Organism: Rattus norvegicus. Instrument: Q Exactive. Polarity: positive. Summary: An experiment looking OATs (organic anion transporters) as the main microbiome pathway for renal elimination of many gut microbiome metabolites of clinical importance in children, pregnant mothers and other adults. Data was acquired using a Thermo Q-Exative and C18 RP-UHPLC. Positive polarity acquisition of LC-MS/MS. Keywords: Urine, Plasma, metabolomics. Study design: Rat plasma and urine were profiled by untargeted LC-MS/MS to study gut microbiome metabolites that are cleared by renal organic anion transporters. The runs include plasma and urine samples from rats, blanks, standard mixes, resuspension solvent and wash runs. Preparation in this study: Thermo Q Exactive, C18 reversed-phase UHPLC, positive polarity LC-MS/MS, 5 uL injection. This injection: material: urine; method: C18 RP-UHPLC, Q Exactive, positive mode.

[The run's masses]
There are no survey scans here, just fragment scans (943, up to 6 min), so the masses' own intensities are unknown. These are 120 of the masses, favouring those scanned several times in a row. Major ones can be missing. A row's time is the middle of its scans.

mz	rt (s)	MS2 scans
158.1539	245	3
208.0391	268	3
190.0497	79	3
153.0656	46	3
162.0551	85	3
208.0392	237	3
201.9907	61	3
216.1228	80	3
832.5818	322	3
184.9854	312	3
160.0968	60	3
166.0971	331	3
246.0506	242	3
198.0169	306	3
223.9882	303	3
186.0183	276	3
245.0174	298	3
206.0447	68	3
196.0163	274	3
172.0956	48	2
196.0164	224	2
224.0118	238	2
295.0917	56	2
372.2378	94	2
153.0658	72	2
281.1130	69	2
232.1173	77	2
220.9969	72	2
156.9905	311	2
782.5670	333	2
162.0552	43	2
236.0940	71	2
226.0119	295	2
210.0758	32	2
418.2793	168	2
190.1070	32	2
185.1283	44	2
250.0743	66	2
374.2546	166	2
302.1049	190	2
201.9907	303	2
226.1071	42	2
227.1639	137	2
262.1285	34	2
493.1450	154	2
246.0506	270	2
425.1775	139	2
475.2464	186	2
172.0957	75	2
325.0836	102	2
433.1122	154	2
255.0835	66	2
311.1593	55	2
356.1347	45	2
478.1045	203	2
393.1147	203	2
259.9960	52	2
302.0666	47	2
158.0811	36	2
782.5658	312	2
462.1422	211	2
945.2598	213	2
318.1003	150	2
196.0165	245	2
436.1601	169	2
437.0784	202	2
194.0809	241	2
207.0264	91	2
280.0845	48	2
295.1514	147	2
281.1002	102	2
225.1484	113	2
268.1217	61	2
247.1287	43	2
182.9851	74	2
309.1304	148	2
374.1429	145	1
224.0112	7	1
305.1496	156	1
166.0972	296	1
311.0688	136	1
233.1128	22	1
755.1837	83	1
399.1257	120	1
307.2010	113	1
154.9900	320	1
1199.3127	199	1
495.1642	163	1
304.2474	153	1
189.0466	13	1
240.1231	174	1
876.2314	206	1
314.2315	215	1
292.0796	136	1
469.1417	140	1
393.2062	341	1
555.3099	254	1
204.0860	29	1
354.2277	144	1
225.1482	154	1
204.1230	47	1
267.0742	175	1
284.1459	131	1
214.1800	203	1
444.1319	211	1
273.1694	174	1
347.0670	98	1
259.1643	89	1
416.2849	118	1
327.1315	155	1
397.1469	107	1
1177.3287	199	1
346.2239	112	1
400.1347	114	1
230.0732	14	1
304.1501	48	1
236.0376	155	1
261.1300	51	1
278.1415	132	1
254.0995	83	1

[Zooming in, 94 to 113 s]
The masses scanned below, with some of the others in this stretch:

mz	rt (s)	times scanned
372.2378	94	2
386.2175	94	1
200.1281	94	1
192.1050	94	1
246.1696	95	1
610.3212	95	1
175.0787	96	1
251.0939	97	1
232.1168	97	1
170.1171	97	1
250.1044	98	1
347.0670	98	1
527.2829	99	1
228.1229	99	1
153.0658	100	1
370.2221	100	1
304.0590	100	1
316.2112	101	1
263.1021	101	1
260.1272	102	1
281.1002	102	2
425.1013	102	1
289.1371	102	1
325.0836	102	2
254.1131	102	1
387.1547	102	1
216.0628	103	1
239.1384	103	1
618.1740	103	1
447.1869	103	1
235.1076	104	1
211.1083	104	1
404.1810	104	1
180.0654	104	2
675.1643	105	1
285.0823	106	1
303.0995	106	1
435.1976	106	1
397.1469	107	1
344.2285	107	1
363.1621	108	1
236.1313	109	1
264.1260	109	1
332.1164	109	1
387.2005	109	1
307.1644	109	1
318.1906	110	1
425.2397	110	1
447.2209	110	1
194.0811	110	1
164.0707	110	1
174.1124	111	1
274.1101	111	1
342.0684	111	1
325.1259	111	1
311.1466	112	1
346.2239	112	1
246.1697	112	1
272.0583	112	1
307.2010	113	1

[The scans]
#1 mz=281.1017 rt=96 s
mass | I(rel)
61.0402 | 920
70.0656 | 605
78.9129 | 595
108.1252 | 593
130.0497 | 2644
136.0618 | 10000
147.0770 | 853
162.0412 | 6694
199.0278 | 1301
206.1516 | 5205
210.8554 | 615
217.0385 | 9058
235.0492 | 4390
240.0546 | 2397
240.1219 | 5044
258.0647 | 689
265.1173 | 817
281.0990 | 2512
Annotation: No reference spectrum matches. Formula: undetermined. By mass alone: 136.0618 C5H6N5+, 130.0497 C5H8NO3+, 70.0656 C4H8N+.

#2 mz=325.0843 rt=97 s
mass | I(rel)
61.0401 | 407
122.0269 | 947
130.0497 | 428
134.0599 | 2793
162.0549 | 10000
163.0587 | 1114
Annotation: Ion C14H17N2O5S+, likely [M+H]+ of C14H16N2O5S; structure open. (p = 0.93). Class: Carboxylic acids and derivatives.
Peak assignments:
- 162.0549: C9H8NO2+
- 134.0599: C8H8NO+
- 130.0497: C5H8NO3+
- 122.0269: C3H8NO2S+

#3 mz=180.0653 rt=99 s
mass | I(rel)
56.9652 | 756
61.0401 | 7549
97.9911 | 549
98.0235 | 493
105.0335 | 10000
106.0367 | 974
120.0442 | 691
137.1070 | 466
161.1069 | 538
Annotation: Composition C9H10NO3+; not identified further. (p = 0.99). Class: Benzene and substituted derivatives.
Peak assignments:
- 120.0442: C7H6NO+ (loss of C2H4O2)
- 105.0335: C7H5O+ (loss of C2H5NO2)
- 98.0235: C4H4NO2+ (loss of C5H6O)

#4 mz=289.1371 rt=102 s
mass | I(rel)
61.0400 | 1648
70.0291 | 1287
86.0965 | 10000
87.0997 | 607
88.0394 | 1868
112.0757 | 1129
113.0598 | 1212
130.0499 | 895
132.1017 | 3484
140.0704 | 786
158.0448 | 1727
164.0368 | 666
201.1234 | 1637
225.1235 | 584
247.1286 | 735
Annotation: Ion C12H21N2O6+, likely [M+H]+ of C12H20N2O6; structure open. (p = 0.94).
Peak assignments:
- 247.1286: C10H19N2O5+ (loss of C2H2O)
- 225.1235: C11H17N2O3+ (loss of CH2O2 + H2O)
- 201.1234: C9H17N2O3+ (loss of C3H4O3)
- 158.0448: C6H8NO4+
- 140.0704: C7H10NO2+
- 132.1017: C6H14NO2+
- 130.0499: C5H8NO3+
- 113.0598: C6H9O2+
- 112.0757: C6H10NO+
- 88.0394: C3H6NO2+
- 86.0965: C5H12N+
- 70.0291: C3H4NO+

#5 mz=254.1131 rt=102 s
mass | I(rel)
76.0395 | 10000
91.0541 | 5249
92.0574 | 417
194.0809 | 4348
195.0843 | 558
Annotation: Level 4: C11H16N3O4+.
Peak assignments:
- 194.0809: C10H12NO3+ (loss of CH4N2O)
- 91.0541: C7H7+
- 76.0395: C2H6NO2+

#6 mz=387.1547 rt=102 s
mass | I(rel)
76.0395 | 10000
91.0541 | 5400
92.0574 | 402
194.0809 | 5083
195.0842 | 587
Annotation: Composition C20H23N2O6+; not identified further. (p = 0.98). Class: Carboxylic acids and derivatives.
Peak assignments:
- 194.0809: C10H12NO3+
- 91.0541: C7H7+
- 76.0395: C2H6NO2+

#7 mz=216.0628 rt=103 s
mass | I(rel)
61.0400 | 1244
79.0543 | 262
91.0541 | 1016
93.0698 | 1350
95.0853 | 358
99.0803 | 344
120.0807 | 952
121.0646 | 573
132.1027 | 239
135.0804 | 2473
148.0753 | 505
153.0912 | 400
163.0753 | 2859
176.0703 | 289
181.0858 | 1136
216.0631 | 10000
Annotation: Likely Phenylacetylglycine, O=C(O)CNC(=O)Cc1ccccc1 (C10H11NO3, [M+Na]+). (p = 0.82). Class: Carboxylic acids and derivatives. This ion alone may not settle the call.
Peak assignments:
- 216.0631: precursor
- 176.0703: C10H10NO2+ (loss of HNaO)
- 163.0753: C10H11O2+ (loss of NNaO)
- 148.0753: C9H10NO+ (piece *CNC(=O)Cc1ccccc1)
- 135.0804: C9H11O+ (loss of CNNaO2)
- 121.0646: C8H9O+ (piece *C(=O)Cc1ccccc1)
- 120.0807: C8H10N+ (loss of C2HNaO3)
- 95.0853: C7H11+
- 93.0698: C7H9+ (piece *Cc1ccccc1)
- 91.0541: C7H7+ benzyl/tropylium
- 79.0543: C6H7+ (piece *c1ccccc1)

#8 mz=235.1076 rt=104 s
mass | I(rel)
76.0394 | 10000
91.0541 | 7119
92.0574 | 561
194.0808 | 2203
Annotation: Composition C12H15N2O3+; not identified further. (p = 0.98). Class: Carboxylic acids and derivatives.
Peak assignments:
- 194.0808: C10H12NO3+ (loss of C2H3N)
- 91.0541: C7H7+
- 76.0394: C2H6NO2+

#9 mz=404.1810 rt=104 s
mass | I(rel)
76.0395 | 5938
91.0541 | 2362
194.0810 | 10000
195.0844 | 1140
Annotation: Likely Phenylacetylglycine, O=C(O)CNC(=O)Cc1ccccc1 (C10H11NO3, [2M+NH4]+). (p = 0.83). Class: Carboxylic acids and derivatives. This ion alone may not settle the call.
Peak assignments:
- 194.0810: C10H12NO3+
- 91.0541: C7H7+ benzyl/tropylium
- 76.0395: C2H6NO2+

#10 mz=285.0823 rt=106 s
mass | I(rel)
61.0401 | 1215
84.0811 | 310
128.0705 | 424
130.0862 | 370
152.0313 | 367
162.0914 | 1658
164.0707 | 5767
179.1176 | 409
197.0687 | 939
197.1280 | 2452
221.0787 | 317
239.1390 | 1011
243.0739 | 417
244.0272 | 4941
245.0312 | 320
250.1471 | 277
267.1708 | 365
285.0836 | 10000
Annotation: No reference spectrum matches. Formula: undetermined. By mass alone: 130.0862 C6H12NO2+, 128.0705 C6H10NO2+, 84.0811 C5H10N+.

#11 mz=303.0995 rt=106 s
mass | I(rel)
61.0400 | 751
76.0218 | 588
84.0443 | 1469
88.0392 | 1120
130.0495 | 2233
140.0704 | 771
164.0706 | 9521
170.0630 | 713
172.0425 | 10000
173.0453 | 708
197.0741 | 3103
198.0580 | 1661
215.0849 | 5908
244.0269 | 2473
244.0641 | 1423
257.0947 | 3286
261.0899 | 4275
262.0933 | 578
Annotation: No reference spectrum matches. Formula candidates: C12H19N2O5S+, score 0.30. Precursor loses C2H2O to 261.0899, CH2O2 to 257.0947, C3H9N to 244.0269. By mass alone: 130.0495 C5H8NO3+, 88.0392 C3H6NO2+, 84.0443 C4H6NO+.

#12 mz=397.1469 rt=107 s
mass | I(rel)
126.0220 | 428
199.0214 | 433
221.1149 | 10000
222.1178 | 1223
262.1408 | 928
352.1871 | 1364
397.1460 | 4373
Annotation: Ion C17H26NaO9+, likely [M+Na]+ of C17H26O9; structure open. (p = 0.96).
Peak assignments:
- 397.1460: precursor
- 221.1149: C11H18NaO3+
- 199.0214: C6H8NaO6+

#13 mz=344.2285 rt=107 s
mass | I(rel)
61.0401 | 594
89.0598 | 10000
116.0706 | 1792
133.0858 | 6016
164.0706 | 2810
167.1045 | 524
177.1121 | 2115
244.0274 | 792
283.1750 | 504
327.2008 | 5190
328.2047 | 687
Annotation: Composition C14H34NO8+; not identified further. (p = 1.00). Class: Organooxygen compounds.
Peak assignments:
- 327.2008: C14H31O8+ (loss of NH3)
- 283.1750: C12H27O7+ (loss of C2H7NO)
- 177.1121: C8H17O4+
- 164.0706: C9H10NO2+
- 133.0858: C6H13O3+
- 89.0598: C4H9O2+

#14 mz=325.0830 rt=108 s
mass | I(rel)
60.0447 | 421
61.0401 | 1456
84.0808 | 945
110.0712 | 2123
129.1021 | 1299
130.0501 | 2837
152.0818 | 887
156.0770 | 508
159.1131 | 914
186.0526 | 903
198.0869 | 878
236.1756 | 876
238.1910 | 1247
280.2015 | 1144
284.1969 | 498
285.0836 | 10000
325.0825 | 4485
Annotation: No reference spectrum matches. Formula: undetermined. By mass alone: 159.1131 C7H15N2O2+, 152.0818 C7H10N3O+, 130.0501 C5H8NO3+, 129.1021 C6H13N2O+, 110.0712 C5H8N3+, 84.0808 C5H10N+.

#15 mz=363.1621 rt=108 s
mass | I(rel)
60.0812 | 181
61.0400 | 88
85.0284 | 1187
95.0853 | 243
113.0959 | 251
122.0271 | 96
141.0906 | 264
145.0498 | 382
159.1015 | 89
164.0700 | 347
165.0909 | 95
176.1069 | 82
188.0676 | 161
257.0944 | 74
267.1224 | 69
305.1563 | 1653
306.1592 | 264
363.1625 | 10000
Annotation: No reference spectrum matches. Formula: undetermined. By mass alone: 159.1015 C8H15O3+, 113.0959 C7H13O+, 95.0853 C7H11+, 85.0284 C4H5O2+, 60.0812 C3H10N+.

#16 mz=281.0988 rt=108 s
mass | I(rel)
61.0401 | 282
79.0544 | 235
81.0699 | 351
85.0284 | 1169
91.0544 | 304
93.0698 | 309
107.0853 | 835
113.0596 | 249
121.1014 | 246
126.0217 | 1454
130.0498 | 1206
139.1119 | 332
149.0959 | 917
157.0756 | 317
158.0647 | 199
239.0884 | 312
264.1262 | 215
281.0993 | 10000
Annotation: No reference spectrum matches. Formula candidates: C10H21N2O3S2+, score 0.79; C10H13N6O4+, score 0.11. Top candidate: [M+H]+ of C10H20N2O3S2. Under C10H21N2O3S2+: assigned ions: 239.0884 C8H19N2O2S2+, 149.0959 C10H13O+, 139.1119 C9H15O+, 130.0498 C5H8NO3+, 126.0217 C2H8NO3S+, 121.1014 C9H13+, 113.0596 C6H9O2+, 107.0853 C8H11+, 93.0698 C7H9+, 91.0544 C7H7+, 85.0284 C4H5O2+, 81.0699 C6H9+, 79.0544 C6H7+. Precursor loses C2H2O to 239.0884.

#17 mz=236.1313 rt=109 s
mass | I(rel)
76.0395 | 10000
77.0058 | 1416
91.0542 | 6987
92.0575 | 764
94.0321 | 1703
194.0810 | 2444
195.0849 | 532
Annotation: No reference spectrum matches. Formula candidates: C10H22NO3S+, score 0.86. Top candidate: [M+H]+ of C10H21NO3S. Under C10H22NO3S+: peaks explained: 94.0321 C2H8NOS+, 91.0542 C7H7+, 77.0058 C2H5OS+, 76.0395 C2H6NO2+.

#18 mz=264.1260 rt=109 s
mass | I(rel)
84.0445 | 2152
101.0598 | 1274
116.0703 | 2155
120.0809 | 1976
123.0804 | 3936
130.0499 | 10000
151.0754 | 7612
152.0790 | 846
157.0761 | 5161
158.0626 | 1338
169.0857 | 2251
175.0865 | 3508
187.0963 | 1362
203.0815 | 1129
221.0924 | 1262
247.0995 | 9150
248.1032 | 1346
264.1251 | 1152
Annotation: Best ion formula, uncertain: C11H22NO4S+. (p = 0.59).
Peak assignments:
- 264.1251: precursor
- 247.0995: C11H19O4S+ (loss of NH3)
- 187.0963: C9H15O4+ (loss of C2H7NS)
- 169.0857: C9H13O3+
- 158.0626: C7H12NOS+
- 151.0754: C9H11O2+
- 130.0499: C5H8NO3+
- 123.0804: C8H11O+
- 120.0809: C8H10N+
- 116.0703: C5H10NO2+
- 101.0598: C5H9O2+
- 84.0445: C4H6NO+

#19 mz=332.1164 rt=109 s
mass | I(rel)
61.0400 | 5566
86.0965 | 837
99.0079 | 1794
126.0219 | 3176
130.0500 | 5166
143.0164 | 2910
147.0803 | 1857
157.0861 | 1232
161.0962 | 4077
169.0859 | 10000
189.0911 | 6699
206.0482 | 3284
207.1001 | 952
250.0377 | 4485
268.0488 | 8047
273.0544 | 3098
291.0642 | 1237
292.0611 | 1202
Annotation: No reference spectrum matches. Formula: undetermined. By mass alone: 157.0861 C8H13O3+, 130.0500 C5H8NO3+, 99.0079 C4H3O3+, 86.0965 C5H12N+.

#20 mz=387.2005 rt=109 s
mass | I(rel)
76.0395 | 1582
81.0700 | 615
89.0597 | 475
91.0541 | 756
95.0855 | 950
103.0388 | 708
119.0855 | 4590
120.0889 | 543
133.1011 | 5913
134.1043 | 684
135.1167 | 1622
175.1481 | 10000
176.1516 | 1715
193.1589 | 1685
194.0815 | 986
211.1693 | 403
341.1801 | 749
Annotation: Ion C19H31O8+, likely [M+H]+ of C19H30O8; structure open. (p = 0.81).
Peak assignments:
- 211.1693: C13H23O2+
- 193.1589: C13H21O+
- 175.1481: C13H19+
- 135.1167: C10H15+
- 133.1011: C10H13+
- 119.0855: C9H11+
- 103.0388: C4H7O3+
- 95.0855: C7H11+
- 91.0541: C7H7+
- 89.0597: C4H9O2+
- 81.0700: C6H9+

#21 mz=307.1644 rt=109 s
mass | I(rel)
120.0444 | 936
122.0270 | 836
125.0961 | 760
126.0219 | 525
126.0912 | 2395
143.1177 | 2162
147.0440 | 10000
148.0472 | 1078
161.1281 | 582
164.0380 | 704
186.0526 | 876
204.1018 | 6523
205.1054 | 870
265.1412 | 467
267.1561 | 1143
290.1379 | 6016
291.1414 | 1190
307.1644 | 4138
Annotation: Best ion formula, uncertain: C16H23N2O4+. (p = 0.74).
Peak assignments:
- 307.1644: precursor
- 290.1379: C16H20NO4+ (loss of NH3)
- 204.1018: C12H14NO2+
- 161.1281: C7H17N2O2+
- 147.0440: C9H7O2+
- 143.1177: C7H15N2O+
- 126.0912: C7H12NO+
- 125.0961: C8H13O+
- 120.0444: C7H6NO+

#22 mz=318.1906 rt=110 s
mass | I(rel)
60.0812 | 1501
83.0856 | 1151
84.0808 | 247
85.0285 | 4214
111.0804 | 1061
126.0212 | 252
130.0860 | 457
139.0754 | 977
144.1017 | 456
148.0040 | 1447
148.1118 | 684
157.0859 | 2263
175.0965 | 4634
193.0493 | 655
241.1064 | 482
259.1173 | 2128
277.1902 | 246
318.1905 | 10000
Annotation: Fragments are those of a acylcarnitine. Mass fits CAR 8:1;O2, C15H27NO6, as [M+H]+. The places of the oxygens and of any double bond are not determined.
Peak assignments:
- 318.1905: precursor
- 259.1173: C12H19O6+ (loss of C3H9N)
- 241.1064: C12H17O5+
- 175.0965: C8H15O4+
- 157.0859: C8H13O3+
- 148.1118: C10H14N+
- 144.1017: C7H14NO2+
- 139.0754: C8H11O2+
- 130.0860: C6H12NO2+
- 111.0804: C7H11O+
- 85.0285: C4H5O2+
- 84.0808: C5H10N+
- 83.0856: C6H11+
- 60.0812: C3H10N+

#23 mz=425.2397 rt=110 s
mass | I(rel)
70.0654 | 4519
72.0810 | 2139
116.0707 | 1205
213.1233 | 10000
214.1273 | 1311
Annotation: Composition C20H33N4O6+; not identified further. (p = 0.99). Class: Polypeptides.
Peak assignments:
- 213.1233: C10H17N2O3+
- 116.0707: C5H10NO2+
- 72.0810: C4H10N+
- 70.0654: C4H8N+

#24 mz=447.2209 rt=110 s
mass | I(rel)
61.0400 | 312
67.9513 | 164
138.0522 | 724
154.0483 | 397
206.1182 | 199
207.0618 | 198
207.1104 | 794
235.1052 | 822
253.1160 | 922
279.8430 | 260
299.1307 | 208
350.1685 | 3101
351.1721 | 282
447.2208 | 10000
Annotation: Ion C20H32N4NaO6+, likely [M+Na]+ of C20H32N4O6; structure open. (p = 0.93). Class: Polypeptides.
Peak assignments:
- 447.2208: precursor
- 350.1685: C15H25N3NaO5+ (loss of C5H7NO)
- 253.1160: C10H18N2NaO4+
- 235.1052: C10H16N2NaO3+
- 207.1104: C9H16N2NaO2+
- 206.1182: C12H16NO2+
- 138.0522: C5H9NNaO2+

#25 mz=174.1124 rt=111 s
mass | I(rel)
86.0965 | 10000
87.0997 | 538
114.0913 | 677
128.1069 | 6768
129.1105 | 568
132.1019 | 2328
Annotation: C8H15NO3, seen as [M+H]+. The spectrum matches N-acetyl-l-leucine, CC(=O)NC(CC(C)C)C(=O)O (MSI level 2). Ambiguous: N-Acetyl-D-allo-isoleucine (CCC(C)C(NC(C)=O)C(=O)O) fits too. Compound class: Carboxylic acids and derivatives.
Peak assignments:
- 132.1019: C6H14NO2+ (loss of C2H2O)
- 128.1069: C7H14NO+ (loss of CH2O2)
- 86.0965: C5H12N+ (loss of C3H4O3)

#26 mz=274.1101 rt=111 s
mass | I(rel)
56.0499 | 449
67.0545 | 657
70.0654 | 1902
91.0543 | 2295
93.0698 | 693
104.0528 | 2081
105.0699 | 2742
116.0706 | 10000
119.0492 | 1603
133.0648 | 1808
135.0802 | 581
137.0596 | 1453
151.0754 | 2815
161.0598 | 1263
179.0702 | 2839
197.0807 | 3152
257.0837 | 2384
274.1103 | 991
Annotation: Best ion formula, uncertain: C12H20NO4S+. (p = 0.73).
Peak assignments:
- 274.1103: precursor
- 257.0837: C12H17O4S+ (loss of NH3)
- 197.0807: C10H13O4+ (loss of C2H7NS)
- 179.0702: C10H11O3+
- 161.0598: C10H9O2+
- 151.0754: C9H11O2+
- 137.0596: C8H9O2+
- 135.0802: C9H11O+
- 133.0648: C9H9O+
- 119.0492: C8H7O+
- 116.0706: C5H10NO2+
- 105.0699: C8H9+
- 104.0528: C4H10NS+
- 93.0698: C7H9+
- 91.0543: C7H7+
- 70.0654: C4H8N+
- 67.0545: C5H7+
- 56.0499: C3H6N+

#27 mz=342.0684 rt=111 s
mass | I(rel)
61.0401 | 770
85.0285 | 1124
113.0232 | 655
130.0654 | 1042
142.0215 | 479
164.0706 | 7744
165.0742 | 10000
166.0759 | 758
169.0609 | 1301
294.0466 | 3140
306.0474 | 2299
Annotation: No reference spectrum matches. Formula candidates: C11H12N5O8+, score 0.14. Precursor loses 2 H2O to 306.0474. By mass alone: 169.0609 C7H9N2O3+, 130.0654 C9H8N+, 113.0232 C5H5O3+, 85.0285 C4H5O2+.

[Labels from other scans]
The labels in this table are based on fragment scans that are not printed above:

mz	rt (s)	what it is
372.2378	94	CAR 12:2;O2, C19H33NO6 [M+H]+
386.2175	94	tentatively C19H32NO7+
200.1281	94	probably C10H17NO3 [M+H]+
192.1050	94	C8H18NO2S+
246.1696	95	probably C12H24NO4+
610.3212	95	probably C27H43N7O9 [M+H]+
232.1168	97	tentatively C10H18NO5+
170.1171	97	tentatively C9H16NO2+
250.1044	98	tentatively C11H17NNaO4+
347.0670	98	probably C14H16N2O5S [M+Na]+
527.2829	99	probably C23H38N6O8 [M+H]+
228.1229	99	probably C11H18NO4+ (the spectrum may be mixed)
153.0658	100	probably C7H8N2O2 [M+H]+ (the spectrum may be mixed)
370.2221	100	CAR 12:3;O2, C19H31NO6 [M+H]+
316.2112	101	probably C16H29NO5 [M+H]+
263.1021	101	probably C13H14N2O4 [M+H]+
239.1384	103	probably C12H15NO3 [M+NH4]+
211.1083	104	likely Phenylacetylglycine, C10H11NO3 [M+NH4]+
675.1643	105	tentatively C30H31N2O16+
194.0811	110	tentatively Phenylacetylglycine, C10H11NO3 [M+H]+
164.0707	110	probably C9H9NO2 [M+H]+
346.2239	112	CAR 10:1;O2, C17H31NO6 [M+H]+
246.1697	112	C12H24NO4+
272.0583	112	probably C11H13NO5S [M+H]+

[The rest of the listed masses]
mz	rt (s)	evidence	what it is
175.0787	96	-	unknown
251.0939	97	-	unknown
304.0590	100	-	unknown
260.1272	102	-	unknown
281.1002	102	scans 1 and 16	unknown
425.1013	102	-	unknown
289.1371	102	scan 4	probably C12H20N2O6 [M+H]+
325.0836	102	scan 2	probably C14H16N2O5S [M+H]+
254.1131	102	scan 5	C11H16N3O4+
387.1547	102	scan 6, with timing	probably [2M+H]+ of the molecule that gives 216.0628 (likely Phenylacetylglycine)
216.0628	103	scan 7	likely Phenylacetylglycine, C10H11NO3 [M+Na]+
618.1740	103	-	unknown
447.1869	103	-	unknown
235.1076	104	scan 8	C12H15N2O3+
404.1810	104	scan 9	likely Phenylacetylglycine, C10H11NO3 [2M+NH4]+
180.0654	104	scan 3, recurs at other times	C9H10NO3+ (perhaps background, or a peak's tail)
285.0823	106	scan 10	unknown
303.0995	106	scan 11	unknown
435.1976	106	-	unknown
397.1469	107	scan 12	probably C17H26O9 [M+Na]+
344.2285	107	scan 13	C14H34NO8+
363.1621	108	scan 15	unknown
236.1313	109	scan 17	unknown
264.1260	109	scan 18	tentatively C11H22NO4S+
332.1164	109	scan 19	unknown
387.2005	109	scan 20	probably C19H30O8 [M+H]+
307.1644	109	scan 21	tentatively C16H23N2O4+
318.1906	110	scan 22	CAR 8:1;O2, C15H27NO6 [M+H]+
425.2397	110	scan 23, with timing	probably [M+H]+ of the molecule that gives 447.2209 (C20H32N4O6)
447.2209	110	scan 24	probably C20H32N4O6 [M+Na]+
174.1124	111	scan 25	putatively N-acetyl-l-leucine or an isomer, C8H15NO3 [M+H]+
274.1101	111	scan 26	tentatively C12H20NO4S+
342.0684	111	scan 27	unknown
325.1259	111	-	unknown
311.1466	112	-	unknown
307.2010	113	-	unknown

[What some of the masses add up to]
- At 103 s, 2 masses probably come from one molecule, likely Phenylacetylglycine (C10H11NO3): 216.0628 [M+Na]+ and 387.1547 [2M+H]+.
- At 110 s, 2 masses probably come from one molecule, C20H32N4O6: 447.2209 [M+Na]+ and 425.2397 [M+H]+.